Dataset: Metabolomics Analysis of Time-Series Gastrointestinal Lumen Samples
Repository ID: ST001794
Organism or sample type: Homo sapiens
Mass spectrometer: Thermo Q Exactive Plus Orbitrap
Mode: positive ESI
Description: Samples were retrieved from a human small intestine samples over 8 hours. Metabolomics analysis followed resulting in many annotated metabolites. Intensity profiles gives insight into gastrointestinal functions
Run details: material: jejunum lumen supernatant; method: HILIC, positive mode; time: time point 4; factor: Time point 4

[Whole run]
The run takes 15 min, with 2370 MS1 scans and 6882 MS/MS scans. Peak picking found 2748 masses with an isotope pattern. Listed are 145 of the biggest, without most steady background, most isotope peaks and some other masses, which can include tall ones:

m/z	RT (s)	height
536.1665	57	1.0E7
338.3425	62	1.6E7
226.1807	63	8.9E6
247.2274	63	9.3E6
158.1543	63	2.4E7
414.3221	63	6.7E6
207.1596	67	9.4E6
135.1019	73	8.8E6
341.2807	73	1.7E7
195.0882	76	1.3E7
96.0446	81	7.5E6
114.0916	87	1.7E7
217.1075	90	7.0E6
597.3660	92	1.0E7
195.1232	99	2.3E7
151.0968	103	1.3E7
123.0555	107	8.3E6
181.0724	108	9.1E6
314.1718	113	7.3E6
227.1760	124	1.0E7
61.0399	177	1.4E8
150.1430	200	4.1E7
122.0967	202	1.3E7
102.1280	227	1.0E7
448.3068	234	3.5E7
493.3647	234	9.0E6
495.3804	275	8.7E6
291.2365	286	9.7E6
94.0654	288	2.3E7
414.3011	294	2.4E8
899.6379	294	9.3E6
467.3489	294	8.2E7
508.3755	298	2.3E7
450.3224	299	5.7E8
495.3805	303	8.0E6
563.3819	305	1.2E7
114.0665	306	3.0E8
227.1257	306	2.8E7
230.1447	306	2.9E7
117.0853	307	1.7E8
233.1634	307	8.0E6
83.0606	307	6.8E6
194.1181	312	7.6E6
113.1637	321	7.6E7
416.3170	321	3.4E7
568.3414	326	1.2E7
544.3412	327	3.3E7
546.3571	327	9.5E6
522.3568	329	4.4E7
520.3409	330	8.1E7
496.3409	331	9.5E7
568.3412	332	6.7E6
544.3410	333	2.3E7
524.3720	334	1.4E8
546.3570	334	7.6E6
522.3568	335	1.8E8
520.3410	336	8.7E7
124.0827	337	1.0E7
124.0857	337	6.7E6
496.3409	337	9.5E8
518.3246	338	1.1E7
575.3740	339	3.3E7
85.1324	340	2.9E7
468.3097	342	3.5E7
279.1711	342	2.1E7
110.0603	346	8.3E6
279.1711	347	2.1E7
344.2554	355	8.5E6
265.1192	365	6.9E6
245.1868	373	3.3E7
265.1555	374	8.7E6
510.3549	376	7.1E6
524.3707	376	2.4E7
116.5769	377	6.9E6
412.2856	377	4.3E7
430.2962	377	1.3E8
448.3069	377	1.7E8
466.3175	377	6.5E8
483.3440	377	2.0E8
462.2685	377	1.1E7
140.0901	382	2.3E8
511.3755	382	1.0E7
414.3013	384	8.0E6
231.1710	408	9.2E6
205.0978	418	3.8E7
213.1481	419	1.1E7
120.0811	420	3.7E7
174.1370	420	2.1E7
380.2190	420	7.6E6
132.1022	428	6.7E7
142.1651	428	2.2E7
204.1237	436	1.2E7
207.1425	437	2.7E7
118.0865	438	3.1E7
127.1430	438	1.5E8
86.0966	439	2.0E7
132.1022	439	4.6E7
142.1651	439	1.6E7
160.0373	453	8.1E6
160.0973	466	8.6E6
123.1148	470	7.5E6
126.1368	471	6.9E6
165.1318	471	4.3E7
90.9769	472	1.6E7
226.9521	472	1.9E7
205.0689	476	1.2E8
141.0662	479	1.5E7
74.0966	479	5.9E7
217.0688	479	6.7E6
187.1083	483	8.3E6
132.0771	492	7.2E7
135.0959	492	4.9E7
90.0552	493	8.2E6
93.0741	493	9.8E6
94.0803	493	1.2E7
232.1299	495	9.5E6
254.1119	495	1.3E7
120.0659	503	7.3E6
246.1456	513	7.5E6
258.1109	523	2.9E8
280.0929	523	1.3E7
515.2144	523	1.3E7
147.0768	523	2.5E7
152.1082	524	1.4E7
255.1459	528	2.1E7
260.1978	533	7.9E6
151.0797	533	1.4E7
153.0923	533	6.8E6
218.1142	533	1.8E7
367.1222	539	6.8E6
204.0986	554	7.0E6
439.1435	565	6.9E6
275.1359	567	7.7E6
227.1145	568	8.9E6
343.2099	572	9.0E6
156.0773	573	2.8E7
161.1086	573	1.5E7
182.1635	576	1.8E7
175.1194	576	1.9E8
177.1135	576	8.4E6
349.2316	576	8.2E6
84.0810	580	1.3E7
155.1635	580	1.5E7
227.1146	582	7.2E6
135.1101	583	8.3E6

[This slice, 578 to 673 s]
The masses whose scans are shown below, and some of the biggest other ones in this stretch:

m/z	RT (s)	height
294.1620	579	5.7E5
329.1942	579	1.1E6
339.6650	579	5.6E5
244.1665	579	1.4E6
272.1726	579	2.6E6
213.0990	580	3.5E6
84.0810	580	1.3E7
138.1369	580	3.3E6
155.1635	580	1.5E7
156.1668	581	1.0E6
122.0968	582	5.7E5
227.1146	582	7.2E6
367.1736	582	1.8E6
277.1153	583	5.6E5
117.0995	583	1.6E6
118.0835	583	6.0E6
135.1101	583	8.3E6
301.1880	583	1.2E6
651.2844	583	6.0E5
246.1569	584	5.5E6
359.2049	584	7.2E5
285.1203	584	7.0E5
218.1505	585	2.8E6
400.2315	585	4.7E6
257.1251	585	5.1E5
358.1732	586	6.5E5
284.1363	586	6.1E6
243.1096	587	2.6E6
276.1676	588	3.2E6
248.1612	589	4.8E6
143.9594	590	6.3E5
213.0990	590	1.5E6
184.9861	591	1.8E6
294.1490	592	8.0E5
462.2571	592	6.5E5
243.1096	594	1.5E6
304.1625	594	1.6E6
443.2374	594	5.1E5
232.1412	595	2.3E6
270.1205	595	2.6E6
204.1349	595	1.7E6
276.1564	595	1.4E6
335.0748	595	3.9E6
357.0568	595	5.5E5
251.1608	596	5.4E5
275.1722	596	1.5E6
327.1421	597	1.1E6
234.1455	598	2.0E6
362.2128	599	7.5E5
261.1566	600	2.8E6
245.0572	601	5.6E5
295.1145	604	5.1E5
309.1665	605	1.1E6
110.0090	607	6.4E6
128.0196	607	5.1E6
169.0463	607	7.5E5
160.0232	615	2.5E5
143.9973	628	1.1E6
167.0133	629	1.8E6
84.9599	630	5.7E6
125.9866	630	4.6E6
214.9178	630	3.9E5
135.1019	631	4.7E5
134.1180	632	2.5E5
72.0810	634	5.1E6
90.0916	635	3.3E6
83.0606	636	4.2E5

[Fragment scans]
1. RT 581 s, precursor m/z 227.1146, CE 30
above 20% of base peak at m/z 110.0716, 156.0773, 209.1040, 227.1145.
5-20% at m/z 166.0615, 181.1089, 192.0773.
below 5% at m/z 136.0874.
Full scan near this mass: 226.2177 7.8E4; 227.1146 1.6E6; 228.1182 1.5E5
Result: Peaks explained: 209.1040 C9H13N4O2+, 181.1089 C8H13N4O+, 156.0773 C6H10N3O2+, 110.0716 C5H8N3+. [M+H]+ of C9H14N4O3; a weak lead is Alanylhistidine, CC(N)C(=O)NC(Cc1cnc[nH]1)C(=O)O or something close to it. Likely class: Carboxylic acids and derivatives.

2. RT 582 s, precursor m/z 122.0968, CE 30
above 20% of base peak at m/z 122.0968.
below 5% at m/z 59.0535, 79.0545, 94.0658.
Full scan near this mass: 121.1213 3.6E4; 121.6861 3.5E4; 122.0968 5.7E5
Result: C8H12N+; most likely C8H11N as [M+H]+. No structure assigned.
Candidates for C8H11N [M+H]+, with the chance of each:
N-ethylaniline, CCNc1ccccc1, p=33%
2-Ethylaniline, CCc1ccccc1N, p=8%
4-ethylaniline, CCc1ccc(N)cc1, p=4%
none of these, p=55%

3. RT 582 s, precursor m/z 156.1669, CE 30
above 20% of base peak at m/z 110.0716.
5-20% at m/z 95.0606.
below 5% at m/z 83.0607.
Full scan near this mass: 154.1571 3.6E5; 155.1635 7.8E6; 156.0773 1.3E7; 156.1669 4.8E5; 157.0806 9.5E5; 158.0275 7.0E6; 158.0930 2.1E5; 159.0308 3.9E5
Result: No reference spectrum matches. No confident formula. The spectrum may be mixed.

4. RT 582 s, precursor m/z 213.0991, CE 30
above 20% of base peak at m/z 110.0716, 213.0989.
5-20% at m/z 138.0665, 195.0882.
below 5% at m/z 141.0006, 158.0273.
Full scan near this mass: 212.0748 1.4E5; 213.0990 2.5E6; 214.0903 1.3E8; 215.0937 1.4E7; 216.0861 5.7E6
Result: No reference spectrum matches. No confident formula. Small ions: 138.0665 C6H8N3O+, 110.0716 C5H8N3+. Commonly read as 110.0716 (histidine immonium), though other structures fit.

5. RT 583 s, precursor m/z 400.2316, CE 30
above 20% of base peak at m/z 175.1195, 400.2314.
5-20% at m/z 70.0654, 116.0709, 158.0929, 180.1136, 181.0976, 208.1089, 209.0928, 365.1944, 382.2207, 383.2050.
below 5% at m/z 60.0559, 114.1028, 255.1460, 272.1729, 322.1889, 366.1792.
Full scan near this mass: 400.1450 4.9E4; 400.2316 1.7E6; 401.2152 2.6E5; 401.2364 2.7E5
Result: Assigned product ions: 175.1195 C6H15N4O2+, 70.0654 C4H8N+. [M+H]+ of C16H29N7O5; a weak lead is glutaminylprolylarginine, NC(=O)CCC(N)C(=O)N1CCCC1C(=O)NC(CCCN=C(N)N)C(=O)O or something close to it. Likely class: Polypeptides.

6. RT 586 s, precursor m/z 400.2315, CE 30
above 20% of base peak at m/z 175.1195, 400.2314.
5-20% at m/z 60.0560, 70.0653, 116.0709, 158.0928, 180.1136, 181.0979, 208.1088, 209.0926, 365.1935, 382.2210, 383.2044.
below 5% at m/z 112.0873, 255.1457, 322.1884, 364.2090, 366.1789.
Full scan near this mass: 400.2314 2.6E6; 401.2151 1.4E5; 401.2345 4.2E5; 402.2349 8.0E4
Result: Fragments: 383.2044 C16H27N6O5+, 382.2210 C16H28N7O4+, 208.1088 C10H14N3O2+, 181.0979 C9H13N2O2+, 175.1195 C6H15N4O2+, 70.0653 C4H8N+. [M+H]+ of C16H29N7O5; a weak lead is glutaminylprolylarginine, NC(=O)CCC(N)C(=O)N1CCCC1C(=O)NC(CCCN=C(N)N)C(=O)O or something close to it. Likely class: Polypeptides.

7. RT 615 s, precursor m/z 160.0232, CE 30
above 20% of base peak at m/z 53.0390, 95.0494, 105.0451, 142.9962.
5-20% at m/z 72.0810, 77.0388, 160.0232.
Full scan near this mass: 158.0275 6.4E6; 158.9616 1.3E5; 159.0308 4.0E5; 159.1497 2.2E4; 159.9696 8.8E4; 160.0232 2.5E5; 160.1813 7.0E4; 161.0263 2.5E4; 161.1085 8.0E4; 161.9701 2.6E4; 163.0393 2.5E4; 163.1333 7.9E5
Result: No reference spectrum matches. No confident formula. Losses from the precursor: NH3 to 142.9962. Small ions: 105.0451 C6H5N2+.

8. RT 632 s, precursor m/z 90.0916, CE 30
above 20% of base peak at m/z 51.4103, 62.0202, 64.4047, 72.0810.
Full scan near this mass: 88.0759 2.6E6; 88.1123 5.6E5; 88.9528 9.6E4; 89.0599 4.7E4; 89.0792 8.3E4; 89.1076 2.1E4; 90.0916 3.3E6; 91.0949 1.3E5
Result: Ion formula C4H12NO+; adduct and structure open. This scan alone may not settle the call. Some main peaks are unassigned, so the spectrum may be mixed.

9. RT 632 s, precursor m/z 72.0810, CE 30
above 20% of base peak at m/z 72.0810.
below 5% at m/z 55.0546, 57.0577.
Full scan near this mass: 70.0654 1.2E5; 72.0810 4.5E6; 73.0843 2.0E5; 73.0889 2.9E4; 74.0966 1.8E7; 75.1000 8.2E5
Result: Ion formula C4H10N+; adduct and structure open.

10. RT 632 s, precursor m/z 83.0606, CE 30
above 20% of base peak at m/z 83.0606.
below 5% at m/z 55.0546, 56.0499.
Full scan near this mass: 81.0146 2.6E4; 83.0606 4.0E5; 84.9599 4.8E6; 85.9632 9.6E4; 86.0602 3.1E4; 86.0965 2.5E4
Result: C4H7N2+; most likely C4H6N2 as [M+H]+. No structure assigned.
Candidates for C4H6N2 [M+H]+, with the chance of each:
Fomepizole, Cc1cn[nH]c1, p=35%
4-methylimidazole, Cc1cnc[nH]1, p=5%
N-methylpyrazole, Cn1cccn1, p=4%
5-methyl-1H-pyrazole, Cc1ccn[nH]1, p=3%
1-Methylimidazole, Cn1ccnc1, p=3%
none of these, p=50%

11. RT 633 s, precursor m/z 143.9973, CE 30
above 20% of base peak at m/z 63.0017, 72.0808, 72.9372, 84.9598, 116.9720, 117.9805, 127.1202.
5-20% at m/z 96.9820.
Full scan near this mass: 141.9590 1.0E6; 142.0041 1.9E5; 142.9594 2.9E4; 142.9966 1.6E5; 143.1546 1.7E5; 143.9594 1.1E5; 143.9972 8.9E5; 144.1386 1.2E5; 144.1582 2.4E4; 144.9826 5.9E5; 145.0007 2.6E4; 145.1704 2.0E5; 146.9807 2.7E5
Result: Likely inorganic or metal-containing ion.

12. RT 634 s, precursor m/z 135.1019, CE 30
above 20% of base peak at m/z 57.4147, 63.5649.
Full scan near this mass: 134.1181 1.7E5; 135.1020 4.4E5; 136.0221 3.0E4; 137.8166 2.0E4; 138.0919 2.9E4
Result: Ion formula C6H15O3+; adduct and structure open. This scan alone may not settle the call. Some main peaks are unassigned, so the spectrum may be mixed.

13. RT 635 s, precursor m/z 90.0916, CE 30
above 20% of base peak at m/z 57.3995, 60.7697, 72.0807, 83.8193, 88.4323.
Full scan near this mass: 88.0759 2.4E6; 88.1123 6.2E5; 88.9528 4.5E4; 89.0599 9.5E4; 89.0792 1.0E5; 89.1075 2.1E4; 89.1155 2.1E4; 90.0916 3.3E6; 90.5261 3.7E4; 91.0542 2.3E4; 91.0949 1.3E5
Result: Ion formula C4H12NO+; adduct and structure open. This scan alone may not settle the call. Some main peaks are unassigned, so the spectrum may be mixed.

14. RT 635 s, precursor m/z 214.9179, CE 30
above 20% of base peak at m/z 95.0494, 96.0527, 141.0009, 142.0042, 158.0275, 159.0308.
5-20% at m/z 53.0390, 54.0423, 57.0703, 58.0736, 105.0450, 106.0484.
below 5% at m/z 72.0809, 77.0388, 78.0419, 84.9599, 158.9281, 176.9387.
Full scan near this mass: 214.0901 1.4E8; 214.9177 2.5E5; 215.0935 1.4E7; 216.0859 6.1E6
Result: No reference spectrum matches. No confident formula. The spectrum may be mixed.

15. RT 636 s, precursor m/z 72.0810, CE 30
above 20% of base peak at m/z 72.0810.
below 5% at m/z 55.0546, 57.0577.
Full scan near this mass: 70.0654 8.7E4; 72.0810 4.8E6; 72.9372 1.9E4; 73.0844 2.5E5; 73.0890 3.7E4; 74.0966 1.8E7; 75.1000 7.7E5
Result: C4H10N+; most likely C4H9N as [M+H]+. No structure assigned.
Candidates, with the chance of each:
Pyrrolidine, C1CCNC1 as [M+H]+, p=25%
1-amino-2-methylpropan-2-ol, CC(C)(O)CN as [M+H-H2O]+, p=5%
none of these, p=70%

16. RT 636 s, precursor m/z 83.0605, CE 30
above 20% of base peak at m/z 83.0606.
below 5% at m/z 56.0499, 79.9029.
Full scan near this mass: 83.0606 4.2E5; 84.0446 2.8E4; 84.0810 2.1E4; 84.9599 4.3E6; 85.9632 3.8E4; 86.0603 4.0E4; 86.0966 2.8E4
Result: C4H7N2+; most likely C4H6N2 as [M+H]+. No structure assigned. This scan alone may not settle the call.
Candidates for C4H6N2 [M+H]+, with the chance of each:
Fomepizole, Cc1cn[nH]c1, p=31%
4-methylimidazole, Cc1cnc[nH]1, p=5%
N-methylpyrazole, Cn1cccn1, p=3%
5-methyl-1H-pyrazole, Cc1ccn[nH]1, p=3%
1-Methylimidazole, Cn1ccnc1, p=3%
none of these, p=55%

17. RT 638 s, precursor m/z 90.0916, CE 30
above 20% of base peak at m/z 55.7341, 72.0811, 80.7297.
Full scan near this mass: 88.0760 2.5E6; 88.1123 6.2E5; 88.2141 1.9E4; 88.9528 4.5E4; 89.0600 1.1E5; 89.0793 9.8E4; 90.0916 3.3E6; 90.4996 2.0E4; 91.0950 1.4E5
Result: Ion formula C4H12NO+; adduct and structure open. This scan alone may not settle the call.

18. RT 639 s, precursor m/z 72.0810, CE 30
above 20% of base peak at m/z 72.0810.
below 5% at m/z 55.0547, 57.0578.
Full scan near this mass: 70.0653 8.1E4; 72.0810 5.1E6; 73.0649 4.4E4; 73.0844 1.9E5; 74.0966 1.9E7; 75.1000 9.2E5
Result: C4H10N+; most likely C4H9N as [M+H]+. No structure assigned.
Candidates, with the chance of each:
Pyrrolidine, C1CCNC1 as [M+H]+, p=25%
1-amino-2-methylpropan-2-ol, CC(C)(O)CN as [M+H-H2O]+, p=5%
none of these, p=70%

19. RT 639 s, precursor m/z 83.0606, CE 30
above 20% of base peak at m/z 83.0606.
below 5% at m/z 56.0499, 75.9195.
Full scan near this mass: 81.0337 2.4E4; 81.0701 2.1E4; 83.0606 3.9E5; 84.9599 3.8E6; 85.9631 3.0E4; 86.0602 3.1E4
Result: C4H7N2+; most likely C4H6N2 as [M+H]+. No structure assigned. This scan alone may not settle the call.
Candidates for C4H6N2 [M+H]+, with the chance of each:
Fomepizole, Cc1cn[nH]c1, p=31%
4-methylimidazole, Cc1cnc[nH]1, p=5%
N-methylpyrazole, Cn1cccn1, p=3%
5-methyl-1H-pyrazole, Cc1ccn[nH]1, p=3%
1-Methylimidazole, Cn1ccnc1, p=3%
none of these, p=55%

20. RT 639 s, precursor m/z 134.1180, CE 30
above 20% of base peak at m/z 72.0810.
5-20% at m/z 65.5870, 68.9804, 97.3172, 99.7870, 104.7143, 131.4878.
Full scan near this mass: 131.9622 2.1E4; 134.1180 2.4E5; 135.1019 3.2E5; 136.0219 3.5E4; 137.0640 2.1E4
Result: C6H16NO2+; most likely C6H15NO2 as [M+H]+. No structure assigned.

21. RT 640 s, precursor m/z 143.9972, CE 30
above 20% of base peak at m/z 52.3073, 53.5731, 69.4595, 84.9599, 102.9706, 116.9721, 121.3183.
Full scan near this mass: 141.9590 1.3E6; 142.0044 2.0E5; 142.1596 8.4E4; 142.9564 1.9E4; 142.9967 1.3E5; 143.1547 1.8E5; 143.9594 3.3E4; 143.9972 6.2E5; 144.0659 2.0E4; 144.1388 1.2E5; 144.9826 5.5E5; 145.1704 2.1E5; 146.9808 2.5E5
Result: Likely inorganic or metal-containing ion. This scan alone may not settle the call.

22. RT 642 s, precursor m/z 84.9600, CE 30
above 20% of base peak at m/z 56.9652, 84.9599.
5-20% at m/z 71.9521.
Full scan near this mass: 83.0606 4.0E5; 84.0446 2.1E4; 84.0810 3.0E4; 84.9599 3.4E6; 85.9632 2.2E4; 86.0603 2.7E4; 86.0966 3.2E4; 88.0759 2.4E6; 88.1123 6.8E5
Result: Likely inorganic or metal-containing ion.

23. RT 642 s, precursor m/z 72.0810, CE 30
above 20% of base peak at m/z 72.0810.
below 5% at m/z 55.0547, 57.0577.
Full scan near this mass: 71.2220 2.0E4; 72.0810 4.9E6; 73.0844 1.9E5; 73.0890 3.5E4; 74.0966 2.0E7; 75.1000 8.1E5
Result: Ion formula C4H10N+; adduct and structure open.

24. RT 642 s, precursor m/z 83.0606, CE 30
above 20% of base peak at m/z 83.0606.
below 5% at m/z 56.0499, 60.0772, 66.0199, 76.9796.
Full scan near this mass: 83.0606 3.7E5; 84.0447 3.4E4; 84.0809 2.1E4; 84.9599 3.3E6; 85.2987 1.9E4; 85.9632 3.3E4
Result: C4H7N2+; most likely C4H6N2 as [M+H]+. No structure assigned.

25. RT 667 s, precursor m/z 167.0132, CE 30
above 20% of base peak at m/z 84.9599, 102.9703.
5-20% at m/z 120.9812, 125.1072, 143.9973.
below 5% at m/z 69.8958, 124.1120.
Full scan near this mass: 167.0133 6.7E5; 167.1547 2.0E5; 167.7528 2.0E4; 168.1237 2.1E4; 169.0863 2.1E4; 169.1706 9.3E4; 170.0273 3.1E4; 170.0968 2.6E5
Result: Likely inorganic or metal-containing ion.

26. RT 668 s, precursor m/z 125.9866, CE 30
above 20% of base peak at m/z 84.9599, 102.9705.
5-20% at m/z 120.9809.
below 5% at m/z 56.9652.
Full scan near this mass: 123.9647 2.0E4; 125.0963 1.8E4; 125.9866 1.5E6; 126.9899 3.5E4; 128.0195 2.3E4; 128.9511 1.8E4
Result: Reads as calcium adduct ion (CaC3H4NO2+).

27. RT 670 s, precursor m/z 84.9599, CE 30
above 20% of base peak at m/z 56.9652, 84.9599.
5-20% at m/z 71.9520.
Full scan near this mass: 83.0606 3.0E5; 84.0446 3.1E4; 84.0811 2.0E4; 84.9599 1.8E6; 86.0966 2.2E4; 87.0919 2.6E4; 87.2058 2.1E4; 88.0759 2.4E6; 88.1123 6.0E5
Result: Likely inorganic or metal-containing ion. This scan alone may not settle the call.

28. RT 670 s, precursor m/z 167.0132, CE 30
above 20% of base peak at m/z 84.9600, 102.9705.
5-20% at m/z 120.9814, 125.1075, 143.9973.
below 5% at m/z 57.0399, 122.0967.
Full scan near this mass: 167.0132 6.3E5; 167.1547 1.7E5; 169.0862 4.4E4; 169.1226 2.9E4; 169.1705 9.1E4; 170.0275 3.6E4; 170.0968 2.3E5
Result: Likely inorganic or metal-containing ion.

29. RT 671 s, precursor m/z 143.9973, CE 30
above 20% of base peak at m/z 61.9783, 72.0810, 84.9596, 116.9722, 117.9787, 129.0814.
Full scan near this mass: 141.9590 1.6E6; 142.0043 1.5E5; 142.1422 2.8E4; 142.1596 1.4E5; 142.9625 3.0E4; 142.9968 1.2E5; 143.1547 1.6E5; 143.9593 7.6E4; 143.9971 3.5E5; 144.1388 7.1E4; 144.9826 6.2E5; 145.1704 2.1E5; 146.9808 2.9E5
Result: Likely inorganic or metal-containing ion.

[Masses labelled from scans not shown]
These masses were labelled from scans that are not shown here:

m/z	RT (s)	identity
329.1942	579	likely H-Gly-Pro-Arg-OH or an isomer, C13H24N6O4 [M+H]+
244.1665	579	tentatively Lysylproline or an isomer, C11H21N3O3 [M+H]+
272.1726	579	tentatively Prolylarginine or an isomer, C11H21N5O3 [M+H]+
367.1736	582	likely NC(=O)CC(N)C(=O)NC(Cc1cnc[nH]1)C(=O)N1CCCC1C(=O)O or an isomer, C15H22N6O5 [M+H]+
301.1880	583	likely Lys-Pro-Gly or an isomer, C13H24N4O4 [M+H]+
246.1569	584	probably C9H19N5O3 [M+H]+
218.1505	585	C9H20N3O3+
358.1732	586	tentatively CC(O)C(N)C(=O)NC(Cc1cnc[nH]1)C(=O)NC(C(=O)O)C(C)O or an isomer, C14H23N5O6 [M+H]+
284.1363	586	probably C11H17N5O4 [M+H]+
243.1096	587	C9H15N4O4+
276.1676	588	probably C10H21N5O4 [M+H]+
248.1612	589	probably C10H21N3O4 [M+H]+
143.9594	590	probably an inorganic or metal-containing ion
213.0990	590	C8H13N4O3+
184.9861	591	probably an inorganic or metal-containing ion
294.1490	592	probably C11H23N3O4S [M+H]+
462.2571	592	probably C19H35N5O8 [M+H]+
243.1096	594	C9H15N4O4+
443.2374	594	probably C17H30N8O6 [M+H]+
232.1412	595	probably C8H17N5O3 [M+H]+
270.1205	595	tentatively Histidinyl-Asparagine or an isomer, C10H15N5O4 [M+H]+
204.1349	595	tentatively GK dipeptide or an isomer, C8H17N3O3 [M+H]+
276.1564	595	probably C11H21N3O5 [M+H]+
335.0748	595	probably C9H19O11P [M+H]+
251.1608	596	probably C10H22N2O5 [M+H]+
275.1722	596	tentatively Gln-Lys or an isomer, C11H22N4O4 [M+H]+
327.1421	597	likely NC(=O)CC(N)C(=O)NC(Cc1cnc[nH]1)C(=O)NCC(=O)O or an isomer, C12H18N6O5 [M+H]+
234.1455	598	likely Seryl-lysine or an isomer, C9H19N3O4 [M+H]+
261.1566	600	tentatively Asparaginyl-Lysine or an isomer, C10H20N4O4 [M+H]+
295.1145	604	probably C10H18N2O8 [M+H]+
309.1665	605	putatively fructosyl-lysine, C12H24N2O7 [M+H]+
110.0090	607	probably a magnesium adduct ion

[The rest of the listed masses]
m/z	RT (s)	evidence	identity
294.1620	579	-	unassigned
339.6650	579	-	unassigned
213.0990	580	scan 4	unassigned
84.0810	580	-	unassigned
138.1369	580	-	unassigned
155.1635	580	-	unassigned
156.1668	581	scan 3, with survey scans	probably an isotope peak of 155.1635
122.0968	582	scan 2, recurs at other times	probably C8H11N [M+H]+ (perhaps background, or a peak's tail)
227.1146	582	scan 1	tentatively Alanylhistidine or an isomer, C9H14N4O3 [M+H]+
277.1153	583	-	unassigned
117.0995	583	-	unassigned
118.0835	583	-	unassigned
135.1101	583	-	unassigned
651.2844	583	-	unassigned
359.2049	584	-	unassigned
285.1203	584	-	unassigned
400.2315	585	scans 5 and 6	tentatively glutaminylprolylarginine or an isomer, C16H29N7O5 [M+H]+
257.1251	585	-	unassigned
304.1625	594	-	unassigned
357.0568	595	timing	probably [M+Na]+ of the molecule that gives 335.0748 (C9H19O11P)
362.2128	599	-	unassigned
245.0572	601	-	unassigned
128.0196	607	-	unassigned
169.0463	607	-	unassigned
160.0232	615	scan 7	unassigned
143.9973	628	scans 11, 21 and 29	probably an inorganic or metal-containing ion
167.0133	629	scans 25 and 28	probably an inorganic or metal-containing ion
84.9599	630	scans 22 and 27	probably an inorganic or metal-containing ion
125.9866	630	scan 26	probably a calcium adduct ion
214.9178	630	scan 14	unassigned
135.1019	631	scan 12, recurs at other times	probably C6H15O3+ (the spectrum may be mixed) (perhaps background, or a peak's tail)
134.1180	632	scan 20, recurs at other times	probably C6H15NO2 [M+H]+ (perhaps background, or a peak's tail)
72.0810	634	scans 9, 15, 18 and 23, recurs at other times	probably C4H9N [M+H]+ (perhaps background, or a peak's tail)
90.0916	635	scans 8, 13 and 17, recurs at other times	probably C4H12NO+ (the spectrum may be mixed) (perhaps background, or a peak's tail)
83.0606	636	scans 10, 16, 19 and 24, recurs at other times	probably C4H6N2 [M+H]+ (perhaps background, or a peak's tail)

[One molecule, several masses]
- At 595 s, 2 masses probably come from one molecule, C9H19O11P: 335.0748 [M+H]+ and 357.0568 [M+Na]+.